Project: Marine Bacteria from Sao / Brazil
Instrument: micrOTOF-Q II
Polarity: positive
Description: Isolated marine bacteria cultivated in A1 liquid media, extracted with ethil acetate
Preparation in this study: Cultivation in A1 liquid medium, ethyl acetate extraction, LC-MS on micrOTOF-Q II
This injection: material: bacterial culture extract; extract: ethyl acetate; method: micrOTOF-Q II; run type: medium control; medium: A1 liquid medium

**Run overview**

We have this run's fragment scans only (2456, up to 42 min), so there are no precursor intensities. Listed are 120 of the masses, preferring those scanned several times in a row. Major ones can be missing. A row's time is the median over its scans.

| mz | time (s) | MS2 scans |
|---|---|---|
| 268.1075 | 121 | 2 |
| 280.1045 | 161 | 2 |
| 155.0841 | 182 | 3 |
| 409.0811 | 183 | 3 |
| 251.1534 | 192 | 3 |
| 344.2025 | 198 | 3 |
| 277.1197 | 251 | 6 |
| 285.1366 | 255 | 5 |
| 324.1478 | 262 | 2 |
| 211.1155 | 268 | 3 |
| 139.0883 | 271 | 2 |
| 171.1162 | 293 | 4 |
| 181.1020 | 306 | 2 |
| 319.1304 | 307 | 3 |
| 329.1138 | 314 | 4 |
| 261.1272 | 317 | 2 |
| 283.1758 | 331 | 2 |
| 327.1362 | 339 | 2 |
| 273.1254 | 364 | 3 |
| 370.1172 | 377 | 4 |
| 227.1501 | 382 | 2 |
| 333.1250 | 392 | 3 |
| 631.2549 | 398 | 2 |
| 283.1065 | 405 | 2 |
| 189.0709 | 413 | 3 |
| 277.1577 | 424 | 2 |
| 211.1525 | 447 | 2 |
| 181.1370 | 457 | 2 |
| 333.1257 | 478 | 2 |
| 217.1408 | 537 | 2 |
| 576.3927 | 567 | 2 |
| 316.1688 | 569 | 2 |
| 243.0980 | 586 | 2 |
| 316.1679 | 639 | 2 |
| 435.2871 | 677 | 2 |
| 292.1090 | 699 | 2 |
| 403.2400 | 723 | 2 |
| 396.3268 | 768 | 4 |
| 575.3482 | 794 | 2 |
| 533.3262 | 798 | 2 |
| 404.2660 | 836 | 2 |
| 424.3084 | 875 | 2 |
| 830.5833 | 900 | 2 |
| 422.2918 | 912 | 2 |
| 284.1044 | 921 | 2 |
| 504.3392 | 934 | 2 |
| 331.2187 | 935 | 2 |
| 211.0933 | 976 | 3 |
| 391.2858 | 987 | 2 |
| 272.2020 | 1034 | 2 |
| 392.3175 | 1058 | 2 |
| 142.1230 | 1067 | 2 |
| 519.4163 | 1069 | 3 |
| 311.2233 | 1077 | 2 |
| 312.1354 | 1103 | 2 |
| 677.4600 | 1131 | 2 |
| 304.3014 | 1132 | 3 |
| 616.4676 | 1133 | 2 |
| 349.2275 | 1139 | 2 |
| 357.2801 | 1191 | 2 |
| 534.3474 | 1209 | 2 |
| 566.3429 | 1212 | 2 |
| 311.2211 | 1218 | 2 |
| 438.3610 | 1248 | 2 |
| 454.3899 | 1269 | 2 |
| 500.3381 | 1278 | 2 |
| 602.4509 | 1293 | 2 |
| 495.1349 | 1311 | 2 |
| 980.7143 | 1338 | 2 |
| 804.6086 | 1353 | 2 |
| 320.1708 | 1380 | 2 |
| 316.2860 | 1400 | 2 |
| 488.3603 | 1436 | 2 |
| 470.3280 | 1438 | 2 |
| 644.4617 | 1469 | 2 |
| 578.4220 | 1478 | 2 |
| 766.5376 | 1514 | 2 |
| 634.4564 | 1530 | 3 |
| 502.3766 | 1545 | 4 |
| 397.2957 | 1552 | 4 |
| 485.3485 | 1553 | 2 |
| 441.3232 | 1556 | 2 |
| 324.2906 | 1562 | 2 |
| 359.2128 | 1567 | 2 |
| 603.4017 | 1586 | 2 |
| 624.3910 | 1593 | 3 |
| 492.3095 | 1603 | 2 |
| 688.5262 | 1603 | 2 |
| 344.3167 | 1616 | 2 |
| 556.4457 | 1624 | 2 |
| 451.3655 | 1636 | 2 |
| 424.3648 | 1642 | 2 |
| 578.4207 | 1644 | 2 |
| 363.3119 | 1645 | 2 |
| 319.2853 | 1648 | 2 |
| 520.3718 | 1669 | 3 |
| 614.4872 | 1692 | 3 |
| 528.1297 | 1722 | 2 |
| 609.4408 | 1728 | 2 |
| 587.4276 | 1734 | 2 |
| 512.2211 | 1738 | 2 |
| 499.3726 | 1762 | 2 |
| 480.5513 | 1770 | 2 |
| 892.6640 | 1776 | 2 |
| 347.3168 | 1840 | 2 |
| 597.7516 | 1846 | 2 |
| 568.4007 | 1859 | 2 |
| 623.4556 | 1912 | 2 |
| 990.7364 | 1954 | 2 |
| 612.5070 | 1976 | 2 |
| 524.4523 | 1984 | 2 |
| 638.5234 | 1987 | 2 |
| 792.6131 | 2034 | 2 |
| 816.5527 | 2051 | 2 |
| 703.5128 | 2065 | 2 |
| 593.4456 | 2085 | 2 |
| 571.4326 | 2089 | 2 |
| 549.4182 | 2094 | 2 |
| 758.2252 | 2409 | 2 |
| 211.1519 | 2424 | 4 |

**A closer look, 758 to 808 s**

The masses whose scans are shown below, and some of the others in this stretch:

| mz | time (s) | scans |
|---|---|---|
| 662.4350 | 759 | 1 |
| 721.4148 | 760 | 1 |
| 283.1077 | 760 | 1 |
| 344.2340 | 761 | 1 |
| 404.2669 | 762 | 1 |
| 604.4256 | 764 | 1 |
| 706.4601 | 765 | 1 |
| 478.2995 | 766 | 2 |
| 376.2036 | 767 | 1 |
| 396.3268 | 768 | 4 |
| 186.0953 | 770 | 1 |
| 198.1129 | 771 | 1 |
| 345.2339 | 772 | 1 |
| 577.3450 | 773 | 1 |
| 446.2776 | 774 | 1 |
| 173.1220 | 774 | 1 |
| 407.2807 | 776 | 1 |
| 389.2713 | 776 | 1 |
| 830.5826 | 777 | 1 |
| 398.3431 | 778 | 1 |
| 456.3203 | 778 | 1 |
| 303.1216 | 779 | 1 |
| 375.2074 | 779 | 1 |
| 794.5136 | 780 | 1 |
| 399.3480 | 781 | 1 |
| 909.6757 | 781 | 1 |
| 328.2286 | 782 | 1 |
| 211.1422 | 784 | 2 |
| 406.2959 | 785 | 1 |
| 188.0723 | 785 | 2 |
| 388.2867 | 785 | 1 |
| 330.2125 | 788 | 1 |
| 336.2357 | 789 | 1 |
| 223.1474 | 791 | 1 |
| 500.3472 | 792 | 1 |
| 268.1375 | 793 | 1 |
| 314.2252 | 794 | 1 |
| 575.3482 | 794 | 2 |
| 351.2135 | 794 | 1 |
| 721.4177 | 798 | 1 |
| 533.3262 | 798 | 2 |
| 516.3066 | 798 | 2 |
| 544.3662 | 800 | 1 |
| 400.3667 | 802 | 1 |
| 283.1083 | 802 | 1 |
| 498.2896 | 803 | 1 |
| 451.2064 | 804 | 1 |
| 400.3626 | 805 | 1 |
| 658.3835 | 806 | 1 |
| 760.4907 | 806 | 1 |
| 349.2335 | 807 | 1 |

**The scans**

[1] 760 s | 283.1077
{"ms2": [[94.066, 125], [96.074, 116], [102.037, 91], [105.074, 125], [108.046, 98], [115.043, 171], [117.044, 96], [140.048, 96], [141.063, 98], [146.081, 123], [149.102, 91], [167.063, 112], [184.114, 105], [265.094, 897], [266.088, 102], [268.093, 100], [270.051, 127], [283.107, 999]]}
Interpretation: Losses from the precursor: H2O to 265.094. Small ions: 94.066 C6H8N+.

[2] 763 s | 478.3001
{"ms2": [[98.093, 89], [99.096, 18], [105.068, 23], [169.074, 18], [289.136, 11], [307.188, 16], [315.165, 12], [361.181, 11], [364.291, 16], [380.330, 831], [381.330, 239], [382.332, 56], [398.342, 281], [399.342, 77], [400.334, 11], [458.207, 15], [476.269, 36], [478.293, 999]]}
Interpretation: Best ion formula, uncertain: C27H44NO4S+. (p = 0.63). Class: Steroids and steroid derivatives.
Peak assignments: m/z 380.330 C27H42N+ (loss of H2O4S); m/z 398.342 C27H44NO+ (loss of SO3); m/z 478.293 C27H44NO4S+ precursor

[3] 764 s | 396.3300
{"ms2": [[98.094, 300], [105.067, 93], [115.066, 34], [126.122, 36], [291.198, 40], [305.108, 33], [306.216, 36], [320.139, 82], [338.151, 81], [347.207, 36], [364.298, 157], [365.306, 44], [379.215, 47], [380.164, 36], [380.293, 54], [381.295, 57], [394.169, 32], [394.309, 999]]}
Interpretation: The ion is C27H42NO+. This scan alone may not settle the call.

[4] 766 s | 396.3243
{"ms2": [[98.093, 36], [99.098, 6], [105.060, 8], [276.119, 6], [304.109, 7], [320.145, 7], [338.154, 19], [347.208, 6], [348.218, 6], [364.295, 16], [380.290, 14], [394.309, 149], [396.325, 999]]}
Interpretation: C27H42NO+; most likely C27H41NO as [M+H]+. No structure assigned.

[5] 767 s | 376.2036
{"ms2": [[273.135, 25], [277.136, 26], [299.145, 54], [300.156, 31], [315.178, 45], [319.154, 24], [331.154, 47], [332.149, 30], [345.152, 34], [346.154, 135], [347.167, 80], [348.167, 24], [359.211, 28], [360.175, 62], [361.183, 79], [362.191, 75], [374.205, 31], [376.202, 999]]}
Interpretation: C23H26N3O2+; most likely C23H25N3O2 as [M+H]+. No structure assigned.

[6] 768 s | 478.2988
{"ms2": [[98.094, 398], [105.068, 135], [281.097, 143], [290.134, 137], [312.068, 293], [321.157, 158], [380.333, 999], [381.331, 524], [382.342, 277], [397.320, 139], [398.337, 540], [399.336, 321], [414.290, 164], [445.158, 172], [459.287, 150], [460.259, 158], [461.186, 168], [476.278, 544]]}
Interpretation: Losses from the precursor: SO3 to 398.337. Small ions: 98.094 C6H12N+.

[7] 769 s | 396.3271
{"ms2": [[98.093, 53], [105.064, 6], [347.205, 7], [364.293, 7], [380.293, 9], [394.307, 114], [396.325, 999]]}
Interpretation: The ion is C27H42NO+.

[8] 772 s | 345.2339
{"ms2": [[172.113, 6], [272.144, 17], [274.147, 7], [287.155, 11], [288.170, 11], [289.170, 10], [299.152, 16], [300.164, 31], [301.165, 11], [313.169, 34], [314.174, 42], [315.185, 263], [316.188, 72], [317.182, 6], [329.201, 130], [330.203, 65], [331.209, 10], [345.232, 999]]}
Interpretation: Best ion formula, uncertain: C24H29N2+. (p = 0.66).
Peak assignments: m/z 272.144 C20H18N+ (loss of C4H11N); m/z 287.155 C20H19N2+ (loss of C4H10); m/z 315.185 C22H23N2+ (loss of C2H6); m/z 329.201 C23H25N2+ (loss of CH4); m/z 345.232 C24H29N2+ precursor
Chance of each structure for C24H28N2 [M+H]+: CC1=CC(C)(C)Nc2ccc(-c3ccc4c(c3)C(C)=CC(C)(C)N4)cc21 (0.13); 2-tert-butyl-6-[3-(6-tert-butyl-2-pyridinyl)phenyl]pyridine, CC(C)(C)c1cccc(-c2cccc(-c3cccc(C(C)(C)C)n3)c2)n1 (0.04); none of these (0.83)

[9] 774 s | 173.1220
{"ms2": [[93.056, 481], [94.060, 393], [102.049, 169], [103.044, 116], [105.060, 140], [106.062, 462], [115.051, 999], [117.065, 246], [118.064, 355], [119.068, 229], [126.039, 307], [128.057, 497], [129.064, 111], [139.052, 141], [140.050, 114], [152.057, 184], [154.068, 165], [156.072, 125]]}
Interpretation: Not annotated.

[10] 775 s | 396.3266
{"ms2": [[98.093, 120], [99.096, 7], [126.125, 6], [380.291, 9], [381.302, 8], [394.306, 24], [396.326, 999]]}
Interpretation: The ion is C27H42NO+.

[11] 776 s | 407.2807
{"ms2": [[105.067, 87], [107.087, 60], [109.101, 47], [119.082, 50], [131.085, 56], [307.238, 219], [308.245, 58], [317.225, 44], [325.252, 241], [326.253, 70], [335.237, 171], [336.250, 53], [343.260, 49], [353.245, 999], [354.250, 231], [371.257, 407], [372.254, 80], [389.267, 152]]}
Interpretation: Likely 3-alpha-7-beta-12-keto, CC(CCC(=O)O)C1CCC2C3C(O)CC4CC(O)CCC4(C)C3CC(=O)C12C or a close isomer (C24H38O5, [M+H]+). (p = 0.85). Class: Steroids and steroid derivatives.
Peak assignments: m/z 109.101 C8H13+; m/z 131.085 C10H11+; m/z 307.238 C23H31+; m/z 317.225 C24H29+; m/z 325.252 C23H33O+; m/z 335.237 C24H31O+; m/z 343.260 C23H35O2+ (loss of CH2O2 + H2O); m/z 353.245 C24H33O2+ (loss of 3 H2O); m/z 371.257 C24H35O3+ (loss of 2 H2O); m/z 389.267 C24H37O4+ (loss of H2O)
Chance of each structure for C24H38O5 [M+H]+: 3-alpha-7-beta-12-keto, CC(CCC(=O)O)C1CCC2C3C(O)CC4CC(O)CCC4(C)C3CC(=O)C12C (0.31); 3alpha,12beta-Dihydroxy-11-oxo-5beta-cholan-24-oic Acid, CC(CCC(=O)O)C1CCC2C3CCC4CC(O)CCC4(C)C3C(=O)C(O)C12C (0.04); 3alpha,9alpha-Dihydroxy-11-oxo-5beta-cholan-24-oic Acid, CC(CCC(=O)O)C1CCC2C3CCC4CC(O)CCC4(C)C3(O)C(=O)CC12C (0.03); CC(CCC(=O)O)C1CCC2C3C(O)C(=O)C4CC(O)CCC4(C)C3CCC12C (0.03); none of these (0.59)

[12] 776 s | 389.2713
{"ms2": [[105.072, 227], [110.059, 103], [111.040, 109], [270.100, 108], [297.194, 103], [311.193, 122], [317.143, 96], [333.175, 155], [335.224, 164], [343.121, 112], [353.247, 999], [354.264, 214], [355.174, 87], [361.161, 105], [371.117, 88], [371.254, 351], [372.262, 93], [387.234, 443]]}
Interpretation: Best ion formula, uncertain: C24H37O4+.

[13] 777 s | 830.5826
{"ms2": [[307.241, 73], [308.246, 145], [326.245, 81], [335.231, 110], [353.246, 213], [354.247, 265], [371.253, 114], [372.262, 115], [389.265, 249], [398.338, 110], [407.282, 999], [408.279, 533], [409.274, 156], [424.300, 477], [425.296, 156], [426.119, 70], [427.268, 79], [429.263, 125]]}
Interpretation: Appears at about the same time as scan 11, and the two masses fit one molecule, C24H38O5, as [M+H]+ there and [2M+NH4]+ here. Tentatively 3-alpha-7-beta-12-keto, CC(CCC(=O)O)C1CCC2C3C(O)CC4CC(O)CCC4(C)C3CC(=O)C12C (C24H38O5, [2M+NH4]+). (p = 0.58). Class: Steroids and steroid derivatives. Another ion of the same compound would help confirm this.
Peak assignments: m/z 307.241 C23H31+; m/z 326.245 C22H32NO+; m/z 353.246 C24H33O2+; m/z 354.247 C16H36NO7+; m/z 371.253 C24H35O3+; m/z 389.265 C24H37O4+; m/z 398.338 C27H44NO+; m/z 427.268 C23H39O7+; m/z 429.263 C26H37O5+

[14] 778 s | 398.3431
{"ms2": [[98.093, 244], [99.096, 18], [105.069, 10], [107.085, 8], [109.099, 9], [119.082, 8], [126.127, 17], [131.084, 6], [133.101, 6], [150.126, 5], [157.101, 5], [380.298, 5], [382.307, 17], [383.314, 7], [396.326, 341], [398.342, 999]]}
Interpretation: The ion is C27H44NO+.

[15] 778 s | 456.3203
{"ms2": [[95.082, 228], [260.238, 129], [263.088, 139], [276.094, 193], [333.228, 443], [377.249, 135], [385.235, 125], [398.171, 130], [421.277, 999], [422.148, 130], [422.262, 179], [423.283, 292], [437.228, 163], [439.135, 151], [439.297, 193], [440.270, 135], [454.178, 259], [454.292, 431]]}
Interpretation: Losses from the precursor: H2O + NH3 to 421.277.

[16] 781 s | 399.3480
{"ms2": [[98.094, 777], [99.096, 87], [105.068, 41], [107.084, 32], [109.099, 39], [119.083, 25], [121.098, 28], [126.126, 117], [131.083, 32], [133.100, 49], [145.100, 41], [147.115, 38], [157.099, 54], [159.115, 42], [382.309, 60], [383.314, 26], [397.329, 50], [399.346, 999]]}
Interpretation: C27H44NO+; most likely C27H43NO as [M+H]+. No structure assigned. The selected precursor is its M+1 isotope peak. (p = 0.81)

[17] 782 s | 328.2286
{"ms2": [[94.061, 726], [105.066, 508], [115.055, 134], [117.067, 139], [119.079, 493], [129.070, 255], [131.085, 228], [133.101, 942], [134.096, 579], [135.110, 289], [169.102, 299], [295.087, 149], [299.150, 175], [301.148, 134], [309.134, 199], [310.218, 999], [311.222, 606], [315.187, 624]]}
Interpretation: Best ion formula, uncertain: C21H30NO2+.

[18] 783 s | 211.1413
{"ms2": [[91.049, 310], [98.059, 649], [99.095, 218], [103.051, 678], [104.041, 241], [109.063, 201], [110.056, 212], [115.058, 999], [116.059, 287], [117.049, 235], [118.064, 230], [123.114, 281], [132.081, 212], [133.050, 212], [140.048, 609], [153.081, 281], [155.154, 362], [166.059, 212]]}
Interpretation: Small ions: 155.154 C9H19N2+.

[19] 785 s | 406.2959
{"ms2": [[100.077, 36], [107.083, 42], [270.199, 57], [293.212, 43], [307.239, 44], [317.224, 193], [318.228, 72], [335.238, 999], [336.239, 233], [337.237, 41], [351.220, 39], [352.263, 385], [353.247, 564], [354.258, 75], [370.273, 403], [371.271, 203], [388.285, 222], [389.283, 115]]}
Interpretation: Best ion formula, uncertain: C24H40NO4+. (p = 0.59).
Peak assignments: m/z 307.239 C23H31+; m/z 317.224 C24H29+; m/z 335.238 C24H31O+; m/z 337.237 C20H33O4+ (loss of C4H7N); m/z 352.263 C24H34NO+ (loss of 3 H2O); m/z 353.247 C24H33O2+ (loss of 2 H2O + NH3); m/z 370.273 C24H36NO2+ (loss of 2 H2O); m/z 388.285 C24H38NO3+ (loss of H2O)

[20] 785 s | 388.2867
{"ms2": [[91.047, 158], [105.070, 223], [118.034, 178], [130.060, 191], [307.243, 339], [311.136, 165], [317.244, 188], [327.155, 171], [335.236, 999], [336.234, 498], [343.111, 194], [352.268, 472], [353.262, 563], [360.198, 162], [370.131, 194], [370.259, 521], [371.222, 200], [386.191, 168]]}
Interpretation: Best ion formula, uncertain: C24H38NO3+. Some main peaks are unassigned, so the spectrum may be mixed.

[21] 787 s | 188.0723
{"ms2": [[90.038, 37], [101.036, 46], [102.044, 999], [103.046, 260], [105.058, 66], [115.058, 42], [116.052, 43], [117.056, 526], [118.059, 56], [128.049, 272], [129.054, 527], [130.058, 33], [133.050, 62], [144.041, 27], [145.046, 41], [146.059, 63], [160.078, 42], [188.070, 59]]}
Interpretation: Losses from the precursor: C2H4O2 to 128.049.

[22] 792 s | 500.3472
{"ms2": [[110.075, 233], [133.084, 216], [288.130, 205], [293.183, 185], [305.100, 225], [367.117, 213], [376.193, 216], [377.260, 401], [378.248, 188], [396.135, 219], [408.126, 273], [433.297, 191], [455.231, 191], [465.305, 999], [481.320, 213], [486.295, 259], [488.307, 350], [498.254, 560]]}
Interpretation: Losses from the precursor: H2O + NH3 to 465.305.

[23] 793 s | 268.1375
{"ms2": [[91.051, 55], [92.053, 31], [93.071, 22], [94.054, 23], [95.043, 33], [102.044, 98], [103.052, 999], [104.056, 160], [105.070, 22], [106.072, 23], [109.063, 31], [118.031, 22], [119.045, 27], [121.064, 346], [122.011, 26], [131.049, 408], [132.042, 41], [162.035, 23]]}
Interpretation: Ranked ion formulas (unconfirmed): C14H22NO2S+ 0.47.

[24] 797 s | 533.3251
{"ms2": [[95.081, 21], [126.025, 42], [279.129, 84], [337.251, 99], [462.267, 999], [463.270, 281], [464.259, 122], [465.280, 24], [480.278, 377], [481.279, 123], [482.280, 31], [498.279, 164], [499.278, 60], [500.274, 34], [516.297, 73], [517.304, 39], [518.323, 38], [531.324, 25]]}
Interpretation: [M+NH4]+ of C26H45NO7S; a weak lead is Taurocholic acid, CC(CCC(=O)NCCS(=O)(=O)O)C1CCC2C3C(O)CC4CC(O)CCC4(C)C3CC(O)C12C or something close to it. (p = 0.65). Class: Steroids and steroid derivatives. This scan alone may not settle the call.
Peak assignments: m/z 462.267 C26H40NO4S+; m/z 480.278 C26H42NO5S+ (loss of 2 H2O + NH3); m/z 499.278 C25H43N2O6S+; m/z 516.297 C26H46NO7S+ (loss of NH3)
Chance of each structure for C26H45NO7S [M+NH4]+: Taurocholic acid, CC(CCC(=O)NCCS(=O)(=O)O)C1CCC2C3C(O)CC4CC(O)CCC4(C)C3CC(O)C12C (0.16); CC(CCC(=O)NCCS(=O)(=O)O)C1CCC2C3C(O)CC4CC(O)CCC4(C)C3(O)CCC12C (0.09); CC(CCC(=O)NCCS(=O)(=O)O)C1CCC2C3CC(O)C4CC(O)CCC4(C)C3CC(O)C12C (0.05); none of these (0.70)

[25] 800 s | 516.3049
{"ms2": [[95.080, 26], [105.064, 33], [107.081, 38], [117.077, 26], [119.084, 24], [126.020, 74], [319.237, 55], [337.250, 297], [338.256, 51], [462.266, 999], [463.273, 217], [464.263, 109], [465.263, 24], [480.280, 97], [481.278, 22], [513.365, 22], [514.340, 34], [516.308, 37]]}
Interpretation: Likely Taurocholic acid, CC(CCC(=O)NCCS(=O)(=O)O)C1CCC2C3C(O)CC4CC(O)CCC4(C)C3CC(O)C12C or a close isomer (C26H45NO7S, [M+H]+). (p = 0.81). Class: Steroids and steroid derivatives.
Peak assignments: m/z 126.020 C2H8NO3S+; m/z 337.250 C24H33O+; m/z 462.266 C26H40NO4S+ (loss of 3 H2O); m/z 464.263 C22H42NO7S+ (loss of C4H4); m/z 480.280 C26H42NO5S+ (loss of 2 H2O)
Chance of each structure for C26H45NO7S [M+H]+: Taurocholic acid, CC(CCC(=O)NCCS(=O)(=O)O)C1CCC2C3C(O)CC4CC(O)CCC4(C)C3CC(O)C12C (0.46); taurohyocholic acid, CC(CCC(=O)NCCS(=O)(=O)O)C1CCC2C3C(O)C(O)C4CC(O)CCC4(C)C3CCC12C (0.05); CC(CCC(=O)NCCS(=O)(=O)O)C1CCC2C3(O)CCC4CC(O)CCC4(C)C3CC(O)C12C (0.04); none of these (0.45)

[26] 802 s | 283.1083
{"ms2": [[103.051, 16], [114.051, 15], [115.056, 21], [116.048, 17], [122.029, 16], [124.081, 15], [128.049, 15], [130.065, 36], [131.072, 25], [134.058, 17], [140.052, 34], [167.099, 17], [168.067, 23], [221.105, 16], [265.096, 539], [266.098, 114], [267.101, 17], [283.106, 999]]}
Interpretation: Losses from the precursor: H2O to 265.096. Small ions: 130.065 C9H8N+.

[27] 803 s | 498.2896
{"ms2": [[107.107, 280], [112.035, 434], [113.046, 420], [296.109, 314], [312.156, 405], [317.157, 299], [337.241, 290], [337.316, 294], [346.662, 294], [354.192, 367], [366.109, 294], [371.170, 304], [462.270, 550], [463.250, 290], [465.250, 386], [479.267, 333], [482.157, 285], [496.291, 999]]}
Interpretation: The ion is C26H44NO6S+. Another ion of the same compound would help confirm this.

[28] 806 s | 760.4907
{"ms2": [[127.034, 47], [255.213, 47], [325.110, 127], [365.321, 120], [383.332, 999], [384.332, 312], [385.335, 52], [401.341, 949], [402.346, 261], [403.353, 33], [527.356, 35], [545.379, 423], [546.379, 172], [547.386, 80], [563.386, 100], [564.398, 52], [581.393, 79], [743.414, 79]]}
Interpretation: C39H70NO13+; most likely C39H66O13 as [M+NH4]+. No structure assigned. (p = 0.94). Class: Steroids and steroid derivatives.
Peak assignments: m/z 325.110 C12H21O10+; m/z 365.321 C27H41+; m/z 383.332 C27H43O+; m/z 401.341 C27H45O2+; m/z 563.386 C33H55O7+; m/z 564.398 C36H54NO4+

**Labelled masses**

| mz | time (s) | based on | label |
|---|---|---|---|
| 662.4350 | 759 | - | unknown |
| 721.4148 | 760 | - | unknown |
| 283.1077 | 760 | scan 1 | unknown |
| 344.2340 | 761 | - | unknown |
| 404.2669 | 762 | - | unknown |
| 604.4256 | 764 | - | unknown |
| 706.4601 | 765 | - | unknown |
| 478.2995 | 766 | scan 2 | tentatively C27H44NO4S+ |
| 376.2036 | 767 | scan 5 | probably C23H25N3O2 [M+H]+ |
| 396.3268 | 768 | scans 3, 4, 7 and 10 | probably C27H41NO [M+H]+ |
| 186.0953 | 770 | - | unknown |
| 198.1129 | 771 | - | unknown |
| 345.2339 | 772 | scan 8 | tentatively C24H29N2+ |
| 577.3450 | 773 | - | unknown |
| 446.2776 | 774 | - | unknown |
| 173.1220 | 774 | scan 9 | unknown |
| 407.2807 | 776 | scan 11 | likely 3-alpha-7-beta-12-keto or an isomer, C24H38O5 [M+H]+ |
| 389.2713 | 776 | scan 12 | tentatively C24H37O4+ |
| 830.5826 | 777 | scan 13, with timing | probably [2M+NH4]+ of the molecule that gives 407.2807 (likely 3-alpha-7-beta-12-keto or an isomer) |
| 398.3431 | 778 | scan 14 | probably C27H44NO+ |
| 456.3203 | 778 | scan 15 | unknown |
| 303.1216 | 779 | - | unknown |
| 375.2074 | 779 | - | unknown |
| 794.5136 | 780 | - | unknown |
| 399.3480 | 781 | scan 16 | perhaps an isotope peak of C27H44NO+ |
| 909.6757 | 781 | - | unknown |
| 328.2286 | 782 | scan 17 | tentatively C21H30NO2+ |
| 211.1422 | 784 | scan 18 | unknown |
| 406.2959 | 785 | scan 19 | tentatively C24H40NO4+ |
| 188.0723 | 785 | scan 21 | unknown |
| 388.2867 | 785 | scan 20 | tentatively C24H38NO3+ (the spectrum may be mixed) |
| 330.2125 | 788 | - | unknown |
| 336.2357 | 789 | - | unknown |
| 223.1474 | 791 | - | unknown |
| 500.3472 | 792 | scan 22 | unknown |
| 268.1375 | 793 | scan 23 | unknown |
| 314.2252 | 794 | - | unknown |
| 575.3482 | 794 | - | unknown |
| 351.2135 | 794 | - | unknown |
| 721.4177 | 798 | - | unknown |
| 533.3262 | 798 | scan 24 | tentatively Taurocholic acid or an isomer, C26H45NO7S [M+NH4]+ |
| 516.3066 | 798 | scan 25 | likely Taurocholic acid or an isomer, C26H45NO7S [M+H]+ |
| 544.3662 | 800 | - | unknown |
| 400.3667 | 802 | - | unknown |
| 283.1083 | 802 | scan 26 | unknown |
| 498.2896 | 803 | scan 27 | probably C26H44NO6S+ |
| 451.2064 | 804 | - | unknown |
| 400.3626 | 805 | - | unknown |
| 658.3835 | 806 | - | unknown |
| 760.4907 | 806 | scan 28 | probably C39H66O13 [M+NH4]+ |
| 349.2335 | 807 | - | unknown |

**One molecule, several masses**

- At 776 s, 2 masses probably come from one molecule, likely 3-alpha-7-beta-12-keto or an isomer (C24H38O5): 407.2807 [M+H]+ and 830.5826 [2M+NH4]+.